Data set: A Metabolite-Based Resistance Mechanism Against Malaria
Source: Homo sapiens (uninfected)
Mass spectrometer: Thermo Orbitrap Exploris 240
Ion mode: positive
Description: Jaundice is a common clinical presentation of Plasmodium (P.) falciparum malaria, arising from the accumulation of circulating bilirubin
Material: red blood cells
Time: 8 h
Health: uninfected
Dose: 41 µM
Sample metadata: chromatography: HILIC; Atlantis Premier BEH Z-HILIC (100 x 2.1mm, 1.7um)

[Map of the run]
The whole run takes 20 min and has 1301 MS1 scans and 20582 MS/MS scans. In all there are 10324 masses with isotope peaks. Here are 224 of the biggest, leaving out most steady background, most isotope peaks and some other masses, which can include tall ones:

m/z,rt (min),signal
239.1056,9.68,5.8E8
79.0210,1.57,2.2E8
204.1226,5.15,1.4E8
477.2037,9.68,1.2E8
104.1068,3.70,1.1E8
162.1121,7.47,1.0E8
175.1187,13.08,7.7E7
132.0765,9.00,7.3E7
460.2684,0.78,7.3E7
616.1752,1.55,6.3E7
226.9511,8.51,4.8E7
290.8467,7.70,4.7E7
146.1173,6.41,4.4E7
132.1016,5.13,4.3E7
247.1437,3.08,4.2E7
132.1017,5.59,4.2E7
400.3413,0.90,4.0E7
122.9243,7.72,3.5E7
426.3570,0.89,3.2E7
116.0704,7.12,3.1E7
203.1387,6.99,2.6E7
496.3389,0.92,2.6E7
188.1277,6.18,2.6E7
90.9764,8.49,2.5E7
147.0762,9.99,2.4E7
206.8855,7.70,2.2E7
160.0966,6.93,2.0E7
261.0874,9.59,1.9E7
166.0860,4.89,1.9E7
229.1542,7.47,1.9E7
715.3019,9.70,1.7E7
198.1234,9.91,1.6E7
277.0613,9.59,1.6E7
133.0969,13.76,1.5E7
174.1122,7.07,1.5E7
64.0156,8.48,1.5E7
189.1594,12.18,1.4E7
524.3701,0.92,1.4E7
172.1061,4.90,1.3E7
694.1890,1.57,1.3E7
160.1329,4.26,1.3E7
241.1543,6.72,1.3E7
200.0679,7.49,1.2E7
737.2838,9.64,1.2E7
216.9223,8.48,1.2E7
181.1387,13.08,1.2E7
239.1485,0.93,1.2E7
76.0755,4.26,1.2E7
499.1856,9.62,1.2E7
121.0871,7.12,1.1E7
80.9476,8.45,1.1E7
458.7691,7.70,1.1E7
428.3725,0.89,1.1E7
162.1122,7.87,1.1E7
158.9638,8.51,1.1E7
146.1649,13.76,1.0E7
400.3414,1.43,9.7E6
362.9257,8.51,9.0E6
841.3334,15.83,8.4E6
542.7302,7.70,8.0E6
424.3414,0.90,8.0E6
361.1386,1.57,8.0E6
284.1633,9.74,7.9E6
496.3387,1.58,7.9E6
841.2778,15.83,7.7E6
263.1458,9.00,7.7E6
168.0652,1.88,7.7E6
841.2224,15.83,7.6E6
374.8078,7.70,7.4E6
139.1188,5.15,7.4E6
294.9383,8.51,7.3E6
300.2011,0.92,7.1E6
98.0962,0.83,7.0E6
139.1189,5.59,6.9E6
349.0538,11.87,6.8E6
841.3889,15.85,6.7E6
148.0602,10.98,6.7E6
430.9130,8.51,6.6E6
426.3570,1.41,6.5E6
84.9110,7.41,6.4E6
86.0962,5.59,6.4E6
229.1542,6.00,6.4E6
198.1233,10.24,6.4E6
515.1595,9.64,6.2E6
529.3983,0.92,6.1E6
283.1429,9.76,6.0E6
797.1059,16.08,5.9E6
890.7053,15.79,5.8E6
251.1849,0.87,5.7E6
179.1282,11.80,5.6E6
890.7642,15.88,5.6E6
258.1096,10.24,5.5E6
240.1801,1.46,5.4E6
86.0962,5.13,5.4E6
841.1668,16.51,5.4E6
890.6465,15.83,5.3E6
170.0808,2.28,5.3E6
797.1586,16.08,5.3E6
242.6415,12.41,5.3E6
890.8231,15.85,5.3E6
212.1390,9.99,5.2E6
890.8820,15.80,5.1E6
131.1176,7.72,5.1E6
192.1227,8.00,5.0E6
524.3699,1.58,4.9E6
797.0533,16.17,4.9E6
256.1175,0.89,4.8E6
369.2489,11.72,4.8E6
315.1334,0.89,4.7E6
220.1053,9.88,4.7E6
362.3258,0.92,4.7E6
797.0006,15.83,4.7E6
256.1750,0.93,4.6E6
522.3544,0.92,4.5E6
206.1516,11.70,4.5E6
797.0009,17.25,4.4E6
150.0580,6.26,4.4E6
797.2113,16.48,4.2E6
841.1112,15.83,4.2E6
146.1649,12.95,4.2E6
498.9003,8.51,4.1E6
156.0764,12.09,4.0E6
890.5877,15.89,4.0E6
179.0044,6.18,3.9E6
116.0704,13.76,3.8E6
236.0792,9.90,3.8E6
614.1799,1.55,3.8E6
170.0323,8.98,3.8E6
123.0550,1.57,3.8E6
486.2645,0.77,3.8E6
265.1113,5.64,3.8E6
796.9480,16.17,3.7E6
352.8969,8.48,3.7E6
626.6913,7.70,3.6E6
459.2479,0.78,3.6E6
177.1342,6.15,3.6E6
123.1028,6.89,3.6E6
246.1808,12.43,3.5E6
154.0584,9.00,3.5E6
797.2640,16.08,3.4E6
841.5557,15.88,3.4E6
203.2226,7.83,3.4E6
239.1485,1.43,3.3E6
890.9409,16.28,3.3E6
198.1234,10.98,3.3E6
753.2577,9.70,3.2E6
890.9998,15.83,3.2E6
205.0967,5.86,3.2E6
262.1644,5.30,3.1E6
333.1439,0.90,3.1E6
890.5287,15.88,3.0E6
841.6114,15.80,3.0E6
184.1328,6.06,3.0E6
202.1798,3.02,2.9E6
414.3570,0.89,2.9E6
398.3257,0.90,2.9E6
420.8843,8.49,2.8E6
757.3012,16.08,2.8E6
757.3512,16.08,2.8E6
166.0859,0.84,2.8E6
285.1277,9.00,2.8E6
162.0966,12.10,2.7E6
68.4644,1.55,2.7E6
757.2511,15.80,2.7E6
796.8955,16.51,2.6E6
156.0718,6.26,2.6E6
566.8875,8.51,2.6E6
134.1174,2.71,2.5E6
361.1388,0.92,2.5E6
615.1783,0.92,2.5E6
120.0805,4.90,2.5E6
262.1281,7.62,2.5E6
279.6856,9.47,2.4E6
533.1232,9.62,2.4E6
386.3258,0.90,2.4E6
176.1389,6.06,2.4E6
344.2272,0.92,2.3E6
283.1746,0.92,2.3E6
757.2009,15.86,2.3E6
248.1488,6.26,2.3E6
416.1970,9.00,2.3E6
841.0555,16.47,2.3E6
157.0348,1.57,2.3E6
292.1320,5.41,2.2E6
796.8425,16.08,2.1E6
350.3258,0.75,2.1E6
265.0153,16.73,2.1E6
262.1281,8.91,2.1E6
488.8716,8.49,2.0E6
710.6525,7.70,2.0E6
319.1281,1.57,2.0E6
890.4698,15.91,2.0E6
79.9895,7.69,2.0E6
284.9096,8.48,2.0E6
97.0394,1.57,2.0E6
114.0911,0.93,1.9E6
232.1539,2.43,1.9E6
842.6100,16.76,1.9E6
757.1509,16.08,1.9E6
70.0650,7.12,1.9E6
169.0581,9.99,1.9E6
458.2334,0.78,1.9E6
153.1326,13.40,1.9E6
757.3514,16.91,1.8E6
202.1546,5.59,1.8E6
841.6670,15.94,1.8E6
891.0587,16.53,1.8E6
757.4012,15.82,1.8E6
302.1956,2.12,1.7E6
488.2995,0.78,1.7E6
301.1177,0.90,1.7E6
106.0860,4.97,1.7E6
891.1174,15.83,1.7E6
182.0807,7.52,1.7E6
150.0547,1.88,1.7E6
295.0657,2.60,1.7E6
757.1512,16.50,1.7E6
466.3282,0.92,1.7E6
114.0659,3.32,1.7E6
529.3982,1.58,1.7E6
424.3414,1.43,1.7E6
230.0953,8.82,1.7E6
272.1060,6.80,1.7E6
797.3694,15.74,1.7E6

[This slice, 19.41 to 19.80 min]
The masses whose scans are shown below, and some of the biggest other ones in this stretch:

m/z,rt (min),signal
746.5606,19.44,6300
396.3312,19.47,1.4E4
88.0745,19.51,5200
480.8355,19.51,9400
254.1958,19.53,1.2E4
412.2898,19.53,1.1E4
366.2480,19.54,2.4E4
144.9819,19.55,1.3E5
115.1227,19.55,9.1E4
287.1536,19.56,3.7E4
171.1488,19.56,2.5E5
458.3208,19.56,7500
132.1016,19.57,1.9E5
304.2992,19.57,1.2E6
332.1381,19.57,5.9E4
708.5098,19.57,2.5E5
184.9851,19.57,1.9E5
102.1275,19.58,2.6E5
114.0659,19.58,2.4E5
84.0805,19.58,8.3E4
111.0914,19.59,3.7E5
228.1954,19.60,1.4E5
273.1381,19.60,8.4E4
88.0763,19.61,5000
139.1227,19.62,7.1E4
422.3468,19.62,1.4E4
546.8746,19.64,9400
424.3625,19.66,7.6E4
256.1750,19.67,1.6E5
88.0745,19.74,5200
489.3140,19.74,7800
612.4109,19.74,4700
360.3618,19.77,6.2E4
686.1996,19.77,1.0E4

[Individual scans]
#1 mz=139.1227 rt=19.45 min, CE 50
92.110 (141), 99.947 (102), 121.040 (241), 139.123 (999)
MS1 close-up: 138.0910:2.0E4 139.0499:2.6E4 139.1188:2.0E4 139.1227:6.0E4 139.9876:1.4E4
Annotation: Tentative composition C8H15N2+.

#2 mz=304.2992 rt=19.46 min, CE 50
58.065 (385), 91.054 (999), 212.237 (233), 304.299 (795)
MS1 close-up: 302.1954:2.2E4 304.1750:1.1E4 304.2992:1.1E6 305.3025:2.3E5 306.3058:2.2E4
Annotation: Benzododecinium, CCCCCCCCCCCC[N+](C)(C)Cc1ccccc1 or a close isomer (C21H38N, [M]+). Class: Benzene and substituted derivatives.
Peak formulas, by exact mass:
- 58.065 = C3H8N+
- 91.054 = C7H7+
- 212.237 = C14H30N+ loss of C7H8
- 304.299 = precursor

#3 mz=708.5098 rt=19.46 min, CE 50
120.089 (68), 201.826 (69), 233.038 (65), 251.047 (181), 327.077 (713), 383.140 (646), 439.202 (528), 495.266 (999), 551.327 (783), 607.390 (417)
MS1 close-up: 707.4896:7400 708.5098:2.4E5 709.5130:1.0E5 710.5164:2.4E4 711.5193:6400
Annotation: Ranked ion formulas (unconfirmed): C44H71NO4P+, score 0.26.

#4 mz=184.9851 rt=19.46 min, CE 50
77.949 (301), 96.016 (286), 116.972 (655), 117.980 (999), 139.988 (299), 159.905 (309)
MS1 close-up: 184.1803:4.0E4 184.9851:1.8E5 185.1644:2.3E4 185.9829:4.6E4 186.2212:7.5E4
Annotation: Likely inorganic or metal-containing ion.

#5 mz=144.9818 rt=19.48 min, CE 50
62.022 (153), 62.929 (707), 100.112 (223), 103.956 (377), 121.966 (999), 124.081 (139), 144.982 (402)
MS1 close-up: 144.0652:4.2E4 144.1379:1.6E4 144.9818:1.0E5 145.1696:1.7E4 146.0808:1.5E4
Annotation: Likely inorganic or metal-containing ion.

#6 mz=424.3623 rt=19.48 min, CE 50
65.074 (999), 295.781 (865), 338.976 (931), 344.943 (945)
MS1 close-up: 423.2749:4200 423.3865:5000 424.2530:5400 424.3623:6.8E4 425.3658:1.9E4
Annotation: Tentative composition C22H50NO6+. This scan alone may not settle the call. Much of the strong signal is not assigned to this ion.

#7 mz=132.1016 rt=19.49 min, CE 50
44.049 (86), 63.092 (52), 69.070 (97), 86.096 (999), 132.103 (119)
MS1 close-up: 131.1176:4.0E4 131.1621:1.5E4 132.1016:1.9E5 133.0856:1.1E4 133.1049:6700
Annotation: [M+H]+ of C6H13NO2; probably Leucine, CC(C)CC(N)C(=O)O or a near isomer. Class: Carboxylic acids and derivatives.
Peak formulas, by exact mass:
- 44.049 = C2H6N+ loss of C4H8O2
- 69.070 = C5H9+ loss of CH5NO2
- 86.096 = C5H12N+ loss of CH2O2
- 132.103 = precursor

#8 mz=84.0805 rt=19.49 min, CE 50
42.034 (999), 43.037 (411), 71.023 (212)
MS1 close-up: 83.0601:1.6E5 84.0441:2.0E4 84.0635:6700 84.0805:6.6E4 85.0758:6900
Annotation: Ion formula C5H10N+; adduct and structure open. Possibly formed in the source.
Peak formulas, by exact mass:
- 42.034 = C2H4N+ loss of C3H6

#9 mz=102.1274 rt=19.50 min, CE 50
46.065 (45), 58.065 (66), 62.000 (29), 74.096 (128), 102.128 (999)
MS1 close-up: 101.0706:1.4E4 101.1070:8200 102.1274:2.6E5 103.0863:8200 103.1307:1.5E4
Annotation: Likely Triethylamine, CCN(CC)CC (C6H15N, [M+H]+). Class: Organonitrogen compounds.
Peak formulas, by exact mass:
- 46.065 = C2H8N+ loss of C4H8
- 58.065 = C3H8N+ loss of C3H8
- 74.096 = C4H12N+ loss of C2H4
- 102.128 = precursor
Candidates for C6H15N [M+H]+, with the chance of each:
- Triethylamine, CCN(CC)CC (0.71)
- not listed (0.29)

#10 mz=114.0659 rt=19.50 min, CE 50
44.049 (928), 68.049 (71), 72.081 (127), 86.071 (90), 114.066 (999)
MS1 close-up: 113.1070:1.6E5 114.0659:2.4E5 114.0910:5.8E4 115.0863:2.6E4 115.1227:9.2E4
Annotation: Likely Creatinine, CN1CC(=O)NC1=N (C4H7N3O, [M+H]+). Class: Carboxylic acids and derivatives.
Peak formulas, by exact mass:
- 44.049 = C2H6N+ loss of C2H2N2O
- 86.071 = C3H8N3+ loss of CO
- 114.066 = precursor
Candidates for C4H7N3O [M+H]+, with the chance of each:
- Creatinine, CN1CC(=O)NC1=N (0.86)
- not listed (0.14)

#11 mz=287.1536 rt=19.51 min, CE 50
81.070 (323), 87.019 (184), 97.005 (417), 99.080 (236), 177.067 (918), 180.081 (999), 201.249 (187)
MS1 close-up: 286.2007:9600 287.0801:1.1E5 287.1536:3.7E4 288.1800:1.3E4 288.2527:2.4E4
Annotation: Low-mass fragments fit 99.080 C6H11O+, 81.070 C6H9+. The spectrum may be mixed.

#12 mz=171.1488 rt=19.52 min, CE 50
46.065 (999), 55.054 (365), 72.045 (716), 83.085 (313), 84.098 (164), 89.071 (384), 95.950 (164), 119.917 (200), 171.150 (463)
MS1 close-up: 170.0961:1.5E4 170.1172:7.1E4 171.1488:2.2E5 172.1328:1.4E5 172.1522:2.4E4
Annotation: C9H18N2O, seen as [M+H]+; assigned to 3-Cyclohexyl-1,1-dimethylurea, CN(C)C(=O)NC1CCCCC1. Class: Organic carbonic acids and derivatives.
Peak formulas, by exact mass:
- 46.065 = C2H8N+
- 55.054 = C4H7+
- 72.045 = C3H6NO+ loss of C6H13N
- 83.085 = C6H11+ loss of C3H8N2O
- 89.071 = C3H9N2O+ loss of C6H10
- 171.150 = precursor
Candidates for C9H18N2O [M+H]+, with the chance of each:
- 3-Cyclohexyl-1,1-dimethylurea, CN(C)C(=O)NC1CCCCC1 (0.91)
- not listed (0.09)

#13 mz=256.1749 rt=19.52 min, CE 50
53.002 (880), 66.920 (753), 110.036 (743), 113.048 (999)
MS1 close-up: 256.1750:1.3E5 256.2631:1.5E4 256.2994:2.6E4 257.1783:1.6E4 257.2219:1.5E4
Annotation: Ion formula C10H26NO6+; adduct and structure open. Another ion of the same compound would help confirm this.
Peak formulas, by exact mass:
- 53.002 = C3HO+
- 110.036 = C6H6O2+•

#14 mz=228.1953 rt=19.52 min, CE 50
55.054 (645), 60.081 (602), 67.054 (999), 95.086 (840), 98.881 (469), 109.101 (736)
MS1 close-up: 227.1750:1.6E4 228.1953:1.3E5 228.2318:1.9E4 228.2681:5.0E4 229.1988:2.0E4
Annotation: Ion formula C13H26NO2+; adduct and structure open.
Peak formulas, by exact mass:
- 55.054 = C4H7+
- 60.081 = C3H10N+
- 67.054 = C5H7+
- 95.086 = C7H11+
- 109.101 = C8H13+

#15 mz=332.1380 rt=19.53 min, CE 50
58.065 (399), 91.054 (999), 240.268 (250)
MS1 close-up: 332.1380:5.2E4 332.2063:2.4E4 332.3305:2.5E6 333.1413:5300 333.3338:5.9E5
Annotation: Low-mass fragments fit 91.054 C7H7+, 58.065 C3H8N+. Often a marker: 91.054 (benzyl or tropylium); isomers are possible. Ranked ion formulas (unconfirmed): C11H28NO6P2+, score 0.22. The spectrum may be mixed.

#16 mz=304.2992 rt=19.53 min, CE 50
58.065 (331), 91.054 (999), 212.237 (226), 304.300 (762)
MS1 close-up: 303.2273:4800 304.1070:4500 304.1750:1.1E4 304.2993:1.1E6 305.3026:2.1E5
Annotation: Benzododecinium, CCCCCCCCCCCC[N+](C)(C)Cc1ccccc1 or a close isomer (C21H38N, [M]+). Class: Benzene and substituted derivatives.
Peak formulas, by exact mass:
- 58.065 = C3H8N+
- 91.054 = C7H7+
- 212.237 = C14H30N+ loss of C7H8
- 304.300 = precursor

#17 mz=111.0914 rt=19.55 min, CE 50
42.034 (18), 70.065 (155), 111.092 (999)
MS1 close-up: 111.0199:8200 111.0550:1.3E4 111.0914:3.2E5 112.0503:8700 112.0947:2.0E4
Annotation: Ion formula C6H11N2+; adduct and structure open. This scan alone may not settle the call.
Peak formulas, by exact mass:
- 42.034 = C2H4N+ loss of C4H7N
- 70.065 = C4H8N+ loss of C2H3N
- 111.092 = precursor

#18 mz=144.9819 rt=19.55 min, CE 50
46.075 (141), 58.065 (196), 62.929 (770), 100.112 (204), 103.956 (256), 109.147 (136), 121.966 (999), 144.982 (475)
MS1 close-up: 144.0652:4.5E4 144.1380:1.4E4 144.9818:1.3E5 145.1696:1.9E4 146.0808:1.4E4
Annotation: Likely inorganic or metal-containing ion.

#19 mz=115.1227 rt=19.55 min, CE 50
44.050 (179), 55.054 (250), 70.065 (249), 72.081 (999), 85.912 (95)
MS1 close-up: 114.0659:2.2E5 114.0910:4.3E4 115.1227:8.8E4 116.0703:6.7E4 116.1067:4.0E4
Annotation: Likely formula C6H14N2 ([M+H]+, ion C6H15N2+).
Peak formulas, by exact mass:
- 44.050 = C2H6N+ loss of C4H9N
- 55.054 = C4H7+ loss of C2H8N2
- 70.065 = C4H8N+ loss of C2H7N
- 72.081 = C4H10N+ loss of C2H5N
Candidates for C6H14N2 [M+H]+, with the chance of each:
- 2,4,5-trimethylimidazolidine, CC1NC(C)C(C)N1 (0.05)
- 2-methyl-1,3-diazepane, CC1NCCCCN1 (0.04)
- N'-ethenylbutane-1,4-diamine, C=CNCCCCN (0.04)
- 2-(aziridin-1-yl)-2-methylpropan-1-amine, CC(C)(CN)N1CC1 (0.03)
- not listed (0.84)

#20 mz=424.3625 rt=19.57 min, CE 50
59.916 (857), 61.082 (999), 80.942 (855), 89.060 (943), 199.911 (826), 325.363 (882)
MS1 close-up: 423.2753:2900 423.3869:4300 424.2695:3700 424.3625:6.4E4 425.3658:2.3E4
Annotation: Tentative composition C22H50NO6+. This scan alone may not settle the call. Much of the strong signal is not assigned to this ion.

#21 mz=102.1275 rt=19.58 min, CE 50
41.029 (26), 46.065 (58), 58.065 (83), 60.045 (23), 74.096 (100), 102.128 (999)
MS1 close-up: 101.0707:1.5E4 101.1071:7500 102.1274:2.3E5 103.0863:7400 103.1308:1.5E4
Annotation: Ion formula C6H16N+; adduct and structure open. Class: Organonitrogen compounds.
Peak formulas, by exact mass:
- 46.065 = C2H8N+ loss of C4H8
- 58.065 = C3H8N+ loss of C3H8
- 74.096 = C4H12N+ loss of C2H4
- 102.128 = precursor

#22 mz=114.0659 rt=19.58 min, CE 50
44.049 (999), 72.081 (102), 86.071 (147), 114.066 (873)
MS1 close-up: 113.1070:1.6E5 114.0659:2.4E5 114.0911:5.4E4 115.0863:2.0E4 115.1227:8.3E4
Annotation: Likely Creatinine, CN1CC(=O)NC1=N (C4H7N3O, [M+H]+). Class: Carboxylic acids and derivatives.
Peak formulas, by exact mass:
- 44.049 = C2H6N+ loss of C2H2N2O
- 86.071 = C3H8N3+ loss of CO
- 114.066 = precursor
Candidates for C4H7N3O [M+H]+, with the chance of each:
- Creatinine, CN1CC(=O)NC1=N (0.87)
- not listed (0.13)

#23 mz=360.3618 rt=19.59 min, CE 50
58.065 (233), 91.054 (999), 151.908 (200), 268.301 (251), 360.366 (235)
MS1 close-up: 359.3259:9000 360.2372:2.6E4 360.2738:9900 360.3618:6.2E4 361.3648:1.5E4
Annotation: Cetalkonium, CCCCCCCCCCCCCCCC[N+](C)(C)Cc1ccccc1 or a close isomer (C25H46N, [M]+). Class: Benzene and substituted derivatives.
Peak formulas, by exact mass:
- 58.065 = C3H8N+
- 91.054 = C7H7+
- 360.366 = precursor
Candidates for C25H46N [M]+, with the chance of each:
- Cetalkonium, CCCCCCCCCCCCCCCC[N+](C)(C)Cc1ccccc1 (0.48)
- not listed (0.52)

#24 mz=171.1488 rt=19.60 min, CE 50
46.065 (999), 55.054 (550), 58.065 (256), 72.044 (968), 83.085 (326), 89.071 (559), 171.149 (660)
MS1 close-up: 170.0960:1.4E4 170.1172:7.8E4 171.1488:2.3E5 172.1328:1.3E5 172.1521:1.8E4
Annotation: C9H18N2O, seen as [M+H]+; assigned to 3-Cyclohexyl-1,1-dimethylurea, CN(C)C(=O)NC1CCCCC1. Class: Organic carbonic acids and derivatives.
Peak formulas, by exact mass:
- 46.065 = C2H8N+
- 55.054 = C4H7+
- 58.065 = C3H8N+
- 72.044 = C3H6NO+ loss of C6H13N
- 83.085 = C6H11+ loss of C3H8N2O
- 89.071 = C3H9N2O+ loss of C6H10
- 171.149 = precursor
Candidates for C9H18N2O [M+H]+, with the chance of each:
- 3-Cyclohexyl-1,1-dimethylurea, CN(C)C(=O)NC1CCCCC1 (0.92)
- not listed (0.08)

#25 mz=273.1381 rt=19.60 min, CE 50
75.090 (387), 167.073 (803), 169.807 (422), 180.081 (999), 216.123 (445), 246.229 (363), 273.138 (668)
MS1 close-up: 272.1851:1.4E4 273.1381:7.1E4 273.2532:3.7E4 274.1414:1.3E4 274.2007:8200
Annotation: Ion formula C19H17N2+; adduct and structure open. This scan alone may not settle the call.
Peak formulas, by exact mass:
- 167.073 = C12H9N+•
- 180.081 = C13H10N+ loss of C6H7N
- 273.138 = precursor
Candidates for C19H16N2 [M+H]+, with the chance of each:
- N,N'-diphenylbenzenecarboximidamide, c1ccc(N=C(Nc2ccccc2)c2ccccc2)cc1 (0.22)
- N-(benzhydrylideneamino)aniline, c1ccc(NN=C(c2ccccc2)c2ccccc2)cc1 (0.05)
- not listed (0.73)

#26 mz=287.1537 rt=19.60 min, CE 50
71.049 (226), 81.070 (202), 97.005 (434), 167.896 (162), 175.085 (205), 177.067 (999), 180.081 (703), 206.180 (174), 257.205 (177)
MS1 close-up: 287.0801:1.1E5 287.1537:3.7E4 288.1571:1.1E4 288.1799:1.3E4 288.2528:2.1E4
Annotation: Low-mass fragments fit 81.070 C6H9+, 71.049 C4H7O+. The spectrum may be mixed.

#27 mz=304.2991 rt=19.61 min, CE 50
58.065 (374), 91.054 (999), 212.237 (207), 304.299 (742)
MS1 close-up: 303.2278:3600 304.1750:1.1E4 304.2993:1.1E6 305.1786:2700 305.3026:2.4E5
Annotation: Benzododecinium, CCCCCCCCCCCC[N+](C)(C)Cc1ccccc1 or a close isomer (C21H38N, [M]+). Class: Benzene and substituted derivatives.
Peak formulas, by exact mass:
- 58.065 = C3H8N+
- 91.054 = C7H7+
- 212.237 = C14H30N+ loss of C7H8
- 304.299 = precursor

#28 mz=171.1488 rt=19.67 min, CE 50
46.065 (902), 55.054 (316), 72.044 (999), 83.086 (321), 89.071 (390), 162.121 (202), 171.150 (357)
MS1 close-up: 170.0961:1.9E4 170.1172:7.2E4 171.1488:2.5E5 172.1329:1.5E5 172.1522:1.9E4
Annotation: C9H18N2O, seen as [M+H]+; assigned to 3-Cyclohexyl-1,1-dimethylurea, CN(C)C(=O)NC1CCCCC1. Class: Organic carbonic acids and derivatives.
Peak formulas, by exact mass:
- 46.065 = C2H8N+
- 55.054 = C4H7+
- 72.044 = C3H6NO+ loss of C6H13N
- 83.086 = C6H11+ loss of C3H8N2O
- 89.071 = C3H9N2O+ loss of C6H10
- 171.150 = precursor
Candidates for C9H18N2O [M+H]+, with the chance of each:
- 3-Cyclohexyl-1,1-dimethylurea, CN(C)C(=O)NC1CCCCC1 (0.92)
- not listed (0.08)

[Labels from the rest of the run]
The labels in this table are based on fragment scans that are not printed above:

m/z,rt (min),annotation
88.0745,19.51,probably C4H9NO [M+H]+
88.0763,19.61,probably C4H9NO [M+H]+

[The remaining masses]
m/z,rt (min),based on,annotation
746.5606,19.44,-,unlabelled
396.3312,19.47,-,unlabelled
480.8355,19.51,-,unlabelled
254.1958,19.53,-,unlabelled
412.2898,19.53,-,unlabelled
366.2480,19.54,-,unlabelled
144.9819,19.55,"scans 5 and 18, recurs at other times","probably an inorganic or metal-containing ion (perhaps background, or a peak's tail)"
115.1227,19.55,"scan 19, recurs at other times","probably C6H14N2 [M+H]+ (perhaps background, or a peak's tail)"
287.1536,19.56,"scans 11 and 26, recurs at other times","unlabelled (perhaps background, or a peak's tail)"
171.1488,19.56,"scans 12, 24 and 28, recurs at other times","3-Cyclohexyl-1,1-dimethylurea, C9H18N2O [M+H]+ (perhaps background, or a peak's tail)"
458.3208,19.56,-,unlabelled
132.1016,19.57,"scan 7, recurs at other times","likely Leucine or an isomer, C6H13NO2 [M+H]+ (perhaps background, or a peak's tail)"
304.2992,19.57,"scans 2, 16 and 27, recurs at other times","Benzododecinium or an isomer, C21H38N [M]+, usually a lab contaminant (perhaps background, or a peak's tail)"
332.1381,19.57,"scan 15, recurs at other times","unlabelled (perhaps background, or a peak's tail)"
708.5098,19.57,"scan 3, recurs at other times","unlabelled (perhaps background, or a peak's tail)"
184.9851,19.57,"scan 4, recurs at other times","probably an inorganic or metal-containing ion (perhaps background, or a peak's tail)"
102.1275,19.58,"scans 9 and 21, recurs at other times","likely Triethylamine, C6H15N [M+H]+, usually a lab contaminant (perhaps background, or a peak's tail)"
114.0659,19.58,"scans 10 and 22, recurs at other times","likely Creatinine, C4H7N3O [M+H]+ (perhaps background, or a peak's tail)"
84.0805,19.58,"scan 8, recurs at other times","C5H10N+ (perhaps background, or a peak's tail)"
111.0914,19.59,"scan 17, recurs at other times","probably C6H11N2+ (perhaps background, or a peak's tail)"
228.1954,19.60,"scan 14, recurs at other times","C13H26NO2+ (perhaps background, or a peak's tail)"
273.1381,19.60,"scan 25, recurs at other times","probably C19H17N2+ (perhaps background, or a peak's tail)"
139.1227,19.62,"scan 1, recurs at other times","tentatively C8H15N2+ (perhaps background, or a peak's tail)"
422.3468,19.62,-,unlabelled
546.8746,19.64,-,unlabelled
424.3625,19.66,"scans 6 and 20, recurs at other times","tentatively C22H50NO6+ (the spectrum may be mixed) (perhaps background, or a peak's tail)"
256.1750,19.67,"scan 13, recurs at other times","probably C10H26NO6+ (perhaps background, or a peak's tail)"
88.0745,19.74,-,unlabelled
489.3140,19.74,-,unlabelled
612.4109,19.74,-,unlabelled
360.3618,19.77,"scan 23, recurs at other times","Cetalkonium or an isomer, C25H46N [M]+, usually a lab contaminant (perhaps background, or a peak's tail)"
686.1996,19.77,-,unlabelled